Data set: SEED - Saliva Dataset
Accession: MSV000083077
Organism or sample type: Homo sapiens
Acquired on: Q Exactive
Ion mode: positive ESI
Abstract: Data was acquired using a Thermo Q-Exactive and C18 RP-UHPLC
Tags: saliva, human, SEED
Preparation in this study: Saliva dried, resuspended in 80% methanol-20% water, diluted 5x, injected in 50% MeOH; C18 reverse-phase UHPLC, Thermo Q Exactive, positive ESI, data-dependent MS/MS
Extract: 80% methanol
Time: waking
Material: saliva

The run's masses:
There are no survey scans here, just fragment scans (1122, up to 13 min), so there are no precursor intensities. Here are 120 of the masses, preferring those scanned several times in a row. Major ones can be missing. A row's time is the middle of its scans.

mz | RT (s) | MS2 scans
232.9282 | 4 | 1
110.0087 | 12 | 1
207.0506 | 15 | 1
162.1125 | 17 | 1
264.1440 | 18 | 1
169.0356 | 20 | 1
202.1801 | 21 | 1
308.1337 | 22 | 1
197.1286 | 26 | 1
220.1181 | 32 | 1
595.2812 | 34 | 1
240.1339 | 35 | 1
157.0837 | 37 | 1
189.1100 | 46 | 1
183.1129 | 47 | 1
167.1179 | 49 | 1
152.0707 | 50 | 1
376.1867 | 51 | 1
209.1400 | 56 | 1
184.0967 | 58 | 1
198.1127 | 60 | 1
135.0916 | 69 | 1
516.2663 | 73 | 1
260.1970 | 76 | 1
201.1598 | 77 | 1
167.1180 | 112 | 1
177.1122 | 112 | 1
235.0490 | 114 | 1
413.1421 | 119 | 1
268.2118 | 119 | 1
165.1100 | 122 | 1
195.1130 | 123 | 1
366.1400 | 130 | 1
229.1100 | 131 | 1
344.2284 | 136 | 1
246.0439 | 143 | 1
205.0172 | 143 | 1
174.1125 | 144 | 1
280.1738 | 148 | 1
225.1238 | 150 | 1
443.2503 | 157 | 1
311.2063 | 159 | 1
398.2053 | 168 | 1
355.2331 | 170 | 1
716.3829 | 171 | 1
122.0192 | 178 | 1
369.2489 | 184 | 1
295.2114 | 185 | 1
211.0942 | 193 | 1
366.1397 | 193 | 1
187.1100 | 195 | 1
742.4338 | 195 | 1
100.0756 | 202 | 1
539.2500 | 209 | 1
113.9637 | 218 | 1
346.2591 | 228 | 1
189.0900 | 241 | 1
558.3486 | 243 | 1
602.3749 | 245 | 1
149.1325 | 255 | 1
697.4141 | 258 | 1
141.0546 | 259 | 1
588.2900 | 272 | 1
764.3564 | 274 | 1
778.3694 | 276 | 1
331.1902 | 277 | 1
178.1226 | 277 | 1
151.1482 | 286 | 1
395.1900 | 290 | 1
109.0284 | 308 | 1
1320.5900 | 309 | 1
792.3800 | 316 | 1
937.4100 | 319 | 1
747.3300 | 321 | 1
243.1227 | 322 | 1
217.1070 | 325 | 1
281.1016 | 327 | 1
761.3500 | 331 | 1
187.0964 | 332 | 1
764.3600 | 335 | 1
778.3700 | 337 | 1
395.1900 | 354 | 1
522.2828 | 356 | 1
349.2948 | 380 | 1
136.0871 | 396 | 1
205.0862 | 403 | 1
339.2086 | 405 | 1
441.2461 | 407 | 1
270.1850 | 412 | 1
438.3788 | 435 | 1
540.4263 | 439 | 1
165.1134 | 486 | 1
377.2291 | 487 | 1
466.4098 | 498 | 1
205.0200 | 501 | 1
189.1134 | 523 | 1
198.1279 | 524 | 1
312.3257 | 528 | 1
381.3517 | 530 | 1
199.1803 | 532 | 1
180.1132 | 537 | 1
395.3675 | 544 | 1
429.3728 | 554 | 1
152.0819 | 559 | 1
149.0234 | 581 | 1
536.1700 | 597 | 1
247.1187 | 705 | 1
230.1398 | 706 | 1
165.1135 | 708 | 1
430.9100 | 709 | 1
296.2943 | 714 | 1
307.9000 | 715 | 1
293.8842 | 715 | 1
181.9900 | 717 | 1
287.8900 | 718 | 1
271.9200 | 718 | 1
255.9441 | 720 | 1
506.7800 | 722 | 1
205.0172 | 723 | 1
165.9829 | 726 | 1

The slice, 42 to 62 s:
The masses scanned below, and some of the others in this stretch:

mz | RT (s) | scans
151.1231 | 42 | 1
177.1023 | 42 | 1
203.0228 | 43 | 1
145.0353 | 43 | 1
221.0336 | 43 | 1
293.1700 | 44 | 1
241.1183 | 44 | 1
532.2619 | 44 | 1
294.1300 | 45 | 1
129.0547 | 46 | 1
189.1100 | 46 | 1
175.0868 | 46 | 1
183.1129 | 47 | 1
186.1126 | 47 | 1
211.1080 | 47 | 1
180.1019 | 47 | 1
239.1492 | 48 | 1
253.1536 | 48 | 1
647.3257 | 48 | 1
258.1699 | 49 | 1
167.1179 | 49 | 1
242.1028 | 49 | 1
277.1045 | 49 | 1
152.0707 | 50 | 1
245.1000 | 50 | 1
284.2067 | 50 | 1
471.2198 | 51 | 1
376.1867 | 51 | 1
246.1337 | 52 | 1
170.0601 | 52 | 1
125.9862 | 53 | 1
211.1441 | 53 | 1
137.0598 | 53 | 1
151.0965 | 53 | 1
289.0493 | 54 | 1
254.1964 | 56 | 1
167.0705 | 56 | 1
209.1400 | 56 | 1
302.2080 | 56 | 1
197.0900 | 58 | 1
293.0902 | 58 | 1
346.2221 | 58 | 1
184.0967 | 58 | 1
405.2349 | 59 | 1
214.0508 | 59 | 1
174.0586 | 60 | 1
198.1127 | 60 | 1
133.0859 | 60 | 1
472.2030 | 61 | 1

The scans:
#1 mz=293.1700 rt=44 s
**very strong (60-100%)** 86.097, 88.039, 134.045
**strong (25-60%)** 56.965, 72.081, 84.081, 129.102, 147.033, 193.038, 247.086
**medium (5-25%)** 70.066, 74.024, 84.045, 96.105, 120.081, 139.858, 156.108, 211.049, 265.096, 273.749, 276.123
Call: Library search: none. No formula scored well. Small ions: 129.102 C6H13N2O+, 88.039 C3H6NO2+, 86.097 C5H12N+, 84.081 C5H10N+, 84.045 C4H6NO+, 74.024 C2H4NO2+, 72.081 C4H10N+, 70.066 C4H8N+.

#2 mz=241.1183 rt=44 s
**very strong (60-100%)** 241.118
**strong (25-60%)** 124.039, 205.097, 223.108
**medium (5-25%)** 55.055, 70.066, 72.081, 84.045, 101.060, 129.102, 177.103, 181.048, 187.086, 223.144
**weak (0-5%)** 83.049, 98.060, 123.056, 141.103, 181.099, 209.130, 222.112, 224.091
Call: Composition C11H17N2O4+; not identified further. Confidence 0.98.
Assigned peaks:
  241.118: C11H17N2O4+ precursor
  223.108: C11H15N2O3+ (loss of H2O)
  205.097: C11H13N2O2+ (loss of 2 H2O)
  187.086: C11H11N2O+ (loss of 3 H2O)
  177.103: C10H13N2O+ (loss of CH2O2 + H2O)
  141.103: C7H13N2O+
  129.102: C6H13N2O+
  124.039: C6H6NO2+
  123.056: C6H7N2O+
  101.060: C5H9O2+
  98.060: C5H8NO+
  84.045: C4H6NO+
  83.049: C5H7O+
  72.081: C4H10N+
  70.066: C4H8N+
  55.055: C4H7+

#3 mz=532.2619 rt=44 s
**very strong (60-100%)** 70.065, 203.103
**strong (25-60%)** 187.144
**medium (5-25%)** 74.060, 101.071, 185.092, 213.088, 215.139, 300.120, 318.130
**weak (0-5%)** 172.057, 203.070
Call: Ion C22H38N5O10+, likely [M+H]+ of C22H37N5O10; structure open. Confidence 1.00. Likely class: Polypeptides.
Assigned peaks:
  318.130: C12H20N3O7+
  215.139: C10H19N2O3+
  213.088: C9H13N2O4+
  203.103: C8H15N2O4+
  187.144: C9H19N2O2+
  185.092: C8H13N2O3+
  101.071: C4H9N2O+
  74.060: C3H8NO+
  70.065: C4H8N+

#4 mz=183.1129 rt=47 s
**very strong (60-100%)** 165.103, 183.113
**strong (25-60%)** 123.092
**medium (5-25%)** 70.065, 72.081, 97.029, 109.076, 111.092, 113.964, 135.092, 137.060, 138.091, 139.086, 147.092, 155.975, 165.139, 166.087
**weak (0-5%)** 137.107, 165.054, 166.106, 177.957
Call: Ion C9H15N2O2+, likely [M+H]+ of C9H14N2O2; structure open. Confidence 0.81.
Assigned peaks:
  183.113: C9H15N2O2+ precursor
  166.087: C9H12NO2+ (loss of NH3)
  165.103: C9H13N2O+ (loss of H2O)
  147.092: C9H11N2+ (loss of 2 H2O)
  139.086: C7H11N2O+ (loss of C2H4O)
  138.091: C8H12NO+ (loss of CH3NO)
  137.060: C8H9O2+ (loss of CH6N2)
  135.092: C8H11N2+ (loss of CH4O2)
  123.092: C7H11N2+ (loss of C2H4O2)
  111.092: C6H11N2+ (loss of C3H4O2)
  109.076: C6H9N2+ (loss of C3H6O2)
  97.029: C5H5O2+ (loss of C4H10N2)
  72.081: C4H10N+
  70.065: C4H8N+

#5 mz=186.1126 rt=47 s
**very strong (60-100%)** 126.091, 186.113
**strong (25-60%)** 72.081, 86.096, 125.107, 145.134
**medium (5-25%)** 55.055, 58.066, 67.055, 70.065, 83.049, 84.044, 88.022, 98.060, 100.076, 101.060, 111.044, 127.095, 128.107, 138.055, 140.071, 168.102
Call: Composition C9H16NO3+; not identified further. Confidence 1.00.
Assigned peaks:
  186.113: C9H16NO3+ precursor
  168.102: C9H14NO2+ (loss of H2O)
  140.071: C7H10NO2+ (loss of C2H6O)
  138.055: C7H8NO2+
  128.107: C7H14NO+ (loss of C2H2O2)
  126.091: C7H12NO+ (loss of C2H4O2)
  111.044: C6H7O2+ (loss of C3H9NO)
  101.060: C5H9O2+ (loss of C4H7NO)
  100.076: C5H10NO+ (loss of C4H6O2)
  98.060: C5H8NO+ (loss of C4H8O2)
  86.096: C5H12N+
  84.044: C4H6NO+
  83.049: C5H7O+
  72.081: C4H10N+
  70.065: C4H8N+
  67.055: C5H7+
  58.066: C3H8N+
  55.055: C4H7+

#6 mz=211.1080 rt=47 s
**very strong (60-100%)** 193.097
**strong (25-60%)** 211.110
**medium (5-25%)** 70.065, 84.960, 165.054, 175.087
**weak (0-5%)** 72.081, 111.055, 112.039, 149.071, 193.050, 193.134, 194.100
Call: Ion C10H15N2O3+, likely [M+H]+ of C10H14N2O3; structure open. Confidence 0.90.
Assigned peaks:
  211.110: C10H15N2O3+ precursor
  193.097: C10H13N2O2+ (loss of H2O)
  175.087: C10H11N2O+ (loss of 2 H2O)
  165.054: C9H9O3+ (loss of CH6N2)
  111.055: C5H7N2O+
  70.065: C4H8N+

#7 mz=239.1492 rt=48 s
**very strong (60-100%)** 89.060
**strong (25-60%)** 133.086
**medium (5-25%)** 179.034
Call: Composition C10H23O6+; not identified further. May be an in-source fragment. Confidence 1.00.
Assigned peaks:
  133.086: C6H13O3+
  89.060: C4H9O2+

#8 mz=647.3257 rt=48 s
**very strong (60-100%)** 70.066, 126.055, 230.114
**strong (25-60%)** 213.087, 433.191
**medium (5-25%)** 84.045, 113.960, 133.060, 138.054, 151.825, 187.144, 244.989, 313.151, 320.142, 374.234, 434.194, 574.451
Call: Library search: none. No formula scored well. Small ions: 126.055 C6H8NO2+, 84.045 C4H6NO+, 70.066 C4H8N+.

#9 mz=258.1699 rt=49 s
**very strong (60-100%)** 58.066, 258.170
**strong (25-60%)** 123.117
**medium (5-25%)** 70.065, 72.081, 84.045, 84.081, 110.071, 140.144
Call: Ion C13H24NO4+, likely [M+H]+ of C13H23NO4; structure open. Confidence 0.93.
Ranked candidates for C13H23NO4 [M+H]+:
  4-oxo-4-(2,2,6,6-tetramethylpiperidin-4-yl)oxybutanoic acid, CC1(C)CC(OC(=O)CCC(=O)O)CC(C)(C)N1, p=0.37
  COC(=O)CC(=O)OC1CC(C)(C)NC(C)(C)C1, p=0.03
  none of these, p=0.60
Assigned peaks:
  258.170: C13H24NO4+ precursor
  140.144: C9H18N+
  123.117: C9H15+
  84.081: C5H10N+
  84.045: C4H6NO+
  72.081: C4H10N+
  70.065: C4H8N+
  58.066: C3H8N+

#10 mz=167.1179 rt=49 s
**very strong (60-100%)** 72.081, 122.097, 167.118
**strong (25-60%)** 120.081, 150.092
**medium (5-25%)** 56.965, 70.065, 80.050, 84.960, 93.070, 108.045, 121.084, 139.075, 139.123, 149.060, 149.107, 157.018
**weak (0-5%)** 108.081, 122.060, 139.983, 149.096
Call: Composition C9H15N2O+; not identified further. Confidence 0.98.
Ranked candidates for C9H14N2O [M+H]+:
  NCCCCn1cccc1C=O (in silico), p=0.12
  NCCCCc1ccc(C=O)[nH]1 (in silico), p=0.04
  none of these, p=0.84
Assigned peaks:
  167.118: C9H15N2O+ precursor
  150.092: C9H12NO+ (loss of NH3)
  149.107: C9H13N2+ (loss of H2O)
  139.123: C8H15N2+ (loss of CO)
  122.097: C8H12N+ (loss of CH3NO)
  122.060: C7H8NO+ (loss of C2H7N)
  120.081: C8H10N+ (loss of CH5NO)
  108.045: C6H6NO+ (loss of C3H9N)
  93.070: C7H9+ (loss of C2H6N2O)
  80.050: C5H6N+ (loss of C4H9NO)
  72.081: C4H10N+ (loss of C5H5NO)
  70.065: C4H8N+ (loss of C5H7NO)

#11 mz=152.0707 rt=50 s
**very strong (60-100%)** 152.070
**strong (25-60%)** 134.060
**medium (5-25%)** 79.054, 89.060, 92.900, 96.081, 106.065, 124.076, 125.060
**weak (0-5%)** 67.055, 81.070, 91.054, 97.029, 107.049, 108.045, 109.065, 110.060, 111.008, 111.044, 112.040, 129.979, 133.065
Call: Composition C8H10NO2+; not identified further. Confidence 1.00.
Assigned peaks:
  152.070: C8H10NO2+ precursor
  134.060: C8H8NO+ (loss of H2O)
  125.060: C7H9O2+ (loss of HCN)
  124.076: C7H10NO+ (loss of CO)
  112.040: C5H6NO2+ (loss of C3H4)
  111.044: C6H7O2+ (loss of C2H3N)
  110.060: C6H8NO+ (loss of C2H2O)
  109.065: C7H9O+ (loss of HNCO)
  108.045: C6H6NO+ (loss of C2H4O)
  107.049: C7H7O+ (loss of CH3NO)
  106.065: C7H8N+ (loss of CH2O2)
  97.029: C5H5O2+ (loss of C3H5N)
  96.081: C6H10N+ (loss of C2O2)
  91.054: C7H7+ (loss of CH3NO2)
  81.070: C6H9+ (loss of C2HNO2)
  79.054: C6H7+ (loss of C2H3NO2)
  67.055: C5H7+ (loss of C3H3NO2)

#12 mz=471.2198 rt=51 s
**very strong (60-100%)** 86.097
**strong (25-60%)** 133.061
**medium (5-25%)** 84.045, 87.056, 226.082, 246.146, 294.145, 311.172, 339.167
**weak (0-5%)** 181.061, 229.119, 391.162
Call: Ion C19H31N6O8+, likely [M+H]+ of C19H30N6O8; structure open. Confidence 0.99. Likely class: Polypeptides.
Ranked candidates for C19H30N6O8 [M+H]+:
  CC(C)CC(NC(=O)C(CC(N)=O)NC(=O)C1CCC(=O)N1)C(=O)NC(CC(N)=O)C(=O)O (in silico), p=0.20
  none of these, p=0.80
Assigned peaks:
  339.167: C15H23N4O5+
  311.172: C14H23N4O4+
  294.145: C14H20N3O4+
  246.146: C10H20N3O4+
  226.082: C9H12N3O4+
  133.061: C4H9N2O3+
  87.056: C3H7N2O+
  86.097: C5H12N+
  84.045: C4H6NO+

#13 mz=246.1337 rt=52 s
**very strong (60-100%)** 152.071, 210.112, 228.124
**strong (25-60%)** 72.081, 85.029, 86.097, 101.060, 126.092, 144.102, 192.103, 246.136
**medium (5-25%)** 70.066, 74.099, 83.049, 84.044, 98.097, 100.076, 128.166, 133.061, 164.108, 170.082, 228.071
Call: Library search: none. No formula scored well. Losses from the precursor: H2O to 228.124, 2 H2O to 210.112, 3 H2O to 192.103. Small ions: 170.082 C8H12NO3+, 144.102 C7H14NO2+, 126.092 C7H12NO+, 101.060 C5H9O2+, 100.076 C5H10NO+, 98.097 C6H12N+, 86.097 C5H12N+, 85.029 C4H5O2+, 84.044 C4H6NO+, 83.049 C5H7O+, 72.081 C4H10N+, 70.066 C4H8N+.

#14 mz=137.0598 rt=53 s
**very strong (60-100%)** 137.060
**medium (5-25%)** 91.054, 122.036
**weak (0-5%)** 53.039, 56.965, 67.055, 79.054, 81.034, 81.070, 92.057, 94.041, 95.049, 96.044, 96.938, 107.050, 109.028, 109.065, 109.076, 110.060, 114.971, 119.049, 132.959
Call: Composition C8H9O2+; not identified further. Confidence 1.00.
Assigned peaks:
  137.060: C8H9O2+ precursor
  122.036: C7H6O2+•
  119.049: C8H7O+ (loss of H2O)
  109.065: C7H9O+ (loss of CO)
  95.049: C6H7O+ (loss of C2H2O)
  94.041: C6H6O+•
  91.054: C7H7+ (loss of CH2O2)
  81.070: C6H9+ (loss of C2O2)
  81.034: C5H5O+ (loss of C3H4O)
  79.054: C6H7+ (loss of C2H2O2)
  53.039: C4H5+ (loss of C4H4O2)

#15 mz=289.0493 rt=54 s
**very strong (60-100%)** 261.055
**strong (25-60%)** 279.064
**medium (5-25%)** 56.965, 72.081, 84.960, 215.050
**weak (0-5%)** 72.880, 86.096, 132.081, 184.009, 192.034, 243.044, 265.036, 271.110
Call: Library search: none. Candidate ion formulas, none certain: C10H13N2O6S+, score 0.47. Losses from the precursor: CO to 261.055. Small ions: 72.081 C4H10N+.

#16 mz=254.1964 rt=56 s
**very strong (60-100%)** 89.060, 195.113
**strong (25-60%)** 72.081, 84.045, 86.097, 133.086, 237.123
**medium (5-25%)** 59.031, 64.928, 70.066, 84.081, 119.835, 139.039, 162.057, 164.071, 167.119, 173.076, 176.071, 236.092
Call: Best ion formula, uncertain: C11H28NO5+. A better scan would help confirm this.

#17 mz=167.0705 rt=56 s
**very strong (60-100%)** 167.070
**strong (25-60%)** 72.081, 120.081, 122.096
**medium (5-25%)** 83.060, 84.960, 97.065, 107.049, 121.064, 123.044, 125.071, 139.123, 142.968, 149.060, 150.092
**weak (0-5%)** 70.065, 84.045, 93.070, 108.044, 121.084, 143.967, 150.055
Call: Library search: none. No formula scored well. Losses from the precursor: H2O to 149.060, CH2O2 to 121.064. Small ions: 125.071 C6H9N2O+, 123.044 C7H7O2+, 121.064 C8H9O+, 108.044 C6H6NO+, 107.049 C7H7O+, 97.065 C6H9O+, 93.070 C7H9+.

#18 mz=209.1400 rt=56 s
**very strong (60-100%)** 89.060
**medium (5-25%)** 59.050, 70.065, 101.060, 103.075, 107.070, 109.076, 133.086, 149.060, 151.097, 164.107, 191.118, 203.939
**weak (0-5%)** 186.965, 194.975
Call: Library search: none. No formula scored well. Small ions: 164.107 C10H14NO+, 151.097 C6H15O4+, 133.086 C6H13O3+, 109.076 C6H9N2+, 107.070 C4H11O3+, 103.075 C5H11O2+, 89.060 C4H9O2+, 70.065 C4H8N+, 59.050 C3H7O+.

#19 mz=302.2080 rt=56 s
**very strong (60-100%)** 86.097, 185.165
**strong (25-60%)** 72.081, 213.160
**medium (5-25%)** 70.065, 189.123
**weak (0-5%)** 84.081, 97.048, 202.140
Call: Tentatively Ile-Val-Ala, CCC(C)C(N)C(=O)NC(C(=O)NC(C)C(=O)O)C(C)C or a related isomer (C14H27N3O4, [M+H]+). Confidence 0.51. Likely class: Polypeptides.
Ranked candidates for C14H27N3O4 [M+H]+:
  Ile-Val-Ala, CCC(C)C(N)C(=O)NC(C(=O)NC(C)C(=O)O)C(C)C, p=0.24
  Val-Ile-Ala, CCC(C)C(NC(=O)C(N)C(C)C)C(=O)NC(C)C(=O)O, p=0.04
  Leu-Val-Ala, CC(C)CC(N)C(=O)NC(C(=O)NC(C)C(=O)O)C(C)C, p=0.03
  none of these, p=0.69
Assigned peaks:
  213.160: C11H21N2O2+ (loss of C3H7NO2)
  189.123: C8H17N2O3+
  185.165: C10H21N2O+
  86.097: C5H12N+
  84.081: C5H10N+
  72.081: C4H10N+
  70.065: C4H8N+

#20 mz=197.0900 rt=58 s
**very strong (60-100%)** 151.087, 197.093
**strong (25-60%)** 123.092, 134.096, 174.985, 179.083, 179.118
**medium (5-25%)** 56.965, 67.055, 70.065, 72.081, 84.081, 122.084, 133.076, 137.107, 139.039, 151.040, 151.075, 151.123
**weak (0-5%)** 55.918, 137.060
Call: Ion C9H13N2O3+, likely [M+H]+ of C9H12N2O3; structure open. Confidence 0.77.
Assigned peaks:
  197.093: C9H13N2O3+ precursor
  179.083: C9H11N2O2+ (loss of H2O)
  151.087: C8H11N2O+ (loss of CH2O2)
  151.040: C8H7O3+ (loss of CH6N2)
  139.039: C7H7O3+ (loss of C2H6N2)
  137.060: C8H9O2+ (loss of CH4N2O)
  133.076: C8H9N2+ (loss of CH2O2 + H2O)
  123.092: C7H11N2+ (loss of C2H2O3)
  84.081: C5H10N+
  72.081: C4H10N+
  70.065: C4H8N+
  67.055: C5H7+

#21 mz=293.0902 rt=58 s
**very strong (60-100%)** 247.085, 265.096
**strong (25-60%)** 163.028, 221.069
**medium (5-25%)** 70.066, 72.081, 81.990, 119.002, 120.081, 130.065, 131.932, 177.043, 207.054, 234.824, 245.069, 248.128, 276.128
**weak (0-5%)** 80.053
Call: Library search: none. No formula scored well. Losses from the precursor: CO to 265.096, CH2O2 to 247.085. Small ions: 130.065 C9H8N+, 120.081 C8H10N+, 72.081 C4H10N+, 70.066 C4H8N+.

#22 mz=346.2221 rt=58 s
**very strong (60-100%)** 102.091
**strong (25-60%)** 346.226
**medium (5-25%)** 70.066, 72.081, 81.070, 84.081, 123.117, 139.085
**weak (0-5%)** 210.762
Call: Ion C17H32NO6+, likely [M+H]+ of C17H31NO6; structure open. Confidence 0.96.
Ranked candidates for C17H31NO6 [M+H]+:
  CC1(C)CC(OC(=O)CCC(=O)OCCO)CC(C)(C)N1CCO (in silico), p=0.16
  CC1(C)CC(OCCOC(=O)CCC(=O)O)CC(C)(C)N1CCO (in silico), p=0.05
  none of these, p=0.79
Assigned peaks:
  346.226: C17H32NO6+ precursor
  123.117: C9H15+
  102.091: C5H12NO+
  84.081: C5H10N+
  81.070: C6H9+
  72.081: C4H10N+
  70.066: C4H8N+

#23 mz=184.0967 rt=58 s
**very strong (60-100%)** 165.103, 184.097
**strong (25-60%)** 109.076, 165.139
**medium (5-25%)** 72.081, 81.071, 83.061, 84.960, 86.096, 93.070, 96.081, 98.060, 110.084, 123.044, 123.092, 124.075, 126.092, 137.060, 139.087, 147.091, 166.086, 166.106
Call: Ion C9H14NO3+, likely [M+H]+ of C9H13NO3; structure open.

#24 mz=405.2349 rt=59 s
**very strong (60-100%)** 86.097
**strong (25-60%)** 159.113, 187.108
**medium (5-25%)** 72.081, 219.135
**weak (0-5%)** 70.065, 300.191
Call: Ion C17H33N4O7+, likely [M+H]+ of C17H32N4O7; structure open. Confidence 0.99. Likely class: Polypeptides.
Ranked candidates for C17H32N4O7 [M+H]+:
  CC(C)CC(NC(=O)C(NC(=O)C(N)CO)C(C)C)C(=O)NC(CO)C(=O)O, p=0.44
  CCC(C)C(NC(=O)C(NC(=O)C(N)CO)C(C)C)C(=O)NC(CO)C(=O)O (in silico), p=0.04
  none of these, p=0.52
Assigned peaks:
  300.191: C14H26N3O4+
  219.135: C9H19N2O4+
  187.108: C8H15N2O3+
  159.113: C7H15N2O2+
  86.097: C5H12N+
  72.081: C4H10N+

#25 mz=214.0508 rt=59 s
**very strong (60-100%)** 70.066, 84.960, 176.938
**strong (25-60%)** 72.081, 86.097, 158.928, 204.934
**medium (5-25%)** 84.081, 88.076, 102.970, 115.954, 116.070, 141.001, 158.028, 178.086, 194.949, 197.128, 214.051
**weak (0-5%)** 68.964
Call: [M+Na]+ of C7H13NO3S, probably N-acetyl-dl-methionine, CSCCC(NC(C)=O)C(=O)O. Confidence 0.77. Likely class: Carboxylic acids and derivatives. Another ion of the same compound would help confirm this.
Assigned peaks:
  214.051: C7H13NNaO3S+ precursor
  158.028: C6H8NO2S+
  141.001: C6H5O2S+
  116.070: C5H10NO2+ (loss of C2H3NaOS)
  88.076: C4H10NO+
  86.097: C5H12N+
  84.081: C5H10N+
  72.081: C4H10N+
  70.066: C4H8N+

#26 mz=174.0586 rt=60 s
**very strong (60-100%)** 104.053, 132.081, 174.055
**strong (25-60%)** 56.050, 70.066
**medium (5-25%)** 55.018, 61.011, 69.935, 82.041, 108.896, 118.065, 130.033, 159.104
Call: Composition C7H12NO2S+; not identified further. Confidence 0.94.
Assigned peaks:
  130.033: C5H8NOS+ (loss of C2H4O)
  104.053: C4H10NS+ (loss of C3H2O2)
  70.066: C4H8N+
  61.011: C2H5S+
  56.050: C3H6N+
  55.018: C3H3O+

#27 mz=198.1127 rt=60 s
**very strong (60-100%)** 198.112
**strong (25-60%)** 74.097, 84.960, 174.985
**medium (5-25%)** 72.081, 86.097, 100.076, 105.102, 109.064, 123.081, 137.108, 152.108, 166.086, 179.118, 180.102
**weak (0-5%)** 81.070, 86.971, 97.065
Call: Composition C10H16NO3+; not identified further.

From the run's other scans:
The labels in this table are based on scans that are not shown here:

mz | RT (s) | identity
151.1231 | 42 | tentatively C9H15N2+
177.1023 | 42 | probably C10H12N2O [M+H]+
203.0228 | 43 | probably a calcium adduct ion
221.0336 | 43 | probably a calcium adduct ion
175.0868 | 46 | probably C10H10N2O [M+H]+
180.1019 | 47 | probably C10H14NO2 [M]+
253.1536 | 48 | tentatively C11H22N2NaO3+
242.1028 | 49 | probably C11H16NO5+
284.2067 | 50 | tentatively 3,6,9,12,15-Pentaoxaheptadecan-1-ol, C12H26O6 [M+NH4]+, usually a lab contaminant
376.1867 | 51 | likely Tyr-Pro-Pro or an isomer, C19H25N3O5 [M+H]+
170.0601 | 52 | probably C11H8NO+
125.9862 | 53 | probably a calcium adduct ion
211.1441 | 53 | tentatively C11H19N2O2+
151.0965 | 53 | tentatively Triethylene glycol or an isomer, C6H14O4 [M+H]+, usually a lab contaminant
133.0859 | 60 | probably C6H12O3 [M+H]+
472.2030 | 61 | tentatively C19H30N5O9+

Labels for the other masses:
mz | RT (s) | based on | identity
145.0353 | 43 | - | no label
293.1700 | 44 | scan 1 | no label
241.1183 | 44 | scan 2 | C11H17N2O4+
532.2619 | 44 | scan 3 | probably C22H37N5O10 [M+H]+
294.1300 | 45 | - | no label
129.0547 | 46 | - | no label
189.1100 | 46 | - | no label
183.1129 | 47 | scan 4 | probably C9H14N2O2 [M+H]+
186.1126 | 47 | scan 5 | C9H16NO3+
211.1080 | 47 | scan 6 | probably C10H14N2O3 [M+H]+
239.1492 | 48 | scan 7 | C10H23O6+
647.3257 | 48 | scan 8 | no label
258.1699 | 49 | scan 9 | probably C13H23NO4 [M+H]+
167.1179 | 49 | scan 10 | C9H15N2O+
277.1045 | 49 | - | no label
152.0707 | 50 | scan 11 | C8H10NO2+
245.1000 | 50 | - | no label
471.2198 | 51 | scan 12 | probably C19H30N6O8 [M+H]+
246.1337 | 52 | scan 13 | no label
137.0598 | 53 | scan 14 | C8H9O2+
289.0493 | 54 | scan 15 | no label
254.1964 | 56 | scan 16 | tentatively C11H28NO5+
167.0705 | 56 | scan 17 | no label
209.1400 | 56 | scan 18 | no label
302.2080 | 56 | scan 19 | tentatively Ile-Val-Ala or an isomer, C14H27N3O4 [M+H]+
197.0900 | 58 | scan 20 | probably C9H12N2O3 [M+H]+
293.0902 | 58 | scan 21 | no label
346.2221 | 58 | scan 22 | probably C17H31NO6 [M+H]+
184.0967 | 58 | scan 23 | probably C9H13NO3 [M+H]+
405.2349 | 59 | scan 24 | probably C17H32N4O7 [M+H]+
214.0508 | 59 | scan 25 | likely N-acetyl-dl-methionine, C7H13NO3S [M+Na]+
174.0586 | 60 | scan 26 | C7H12NO2S+
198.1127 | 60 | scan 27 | probably C10H16NO3+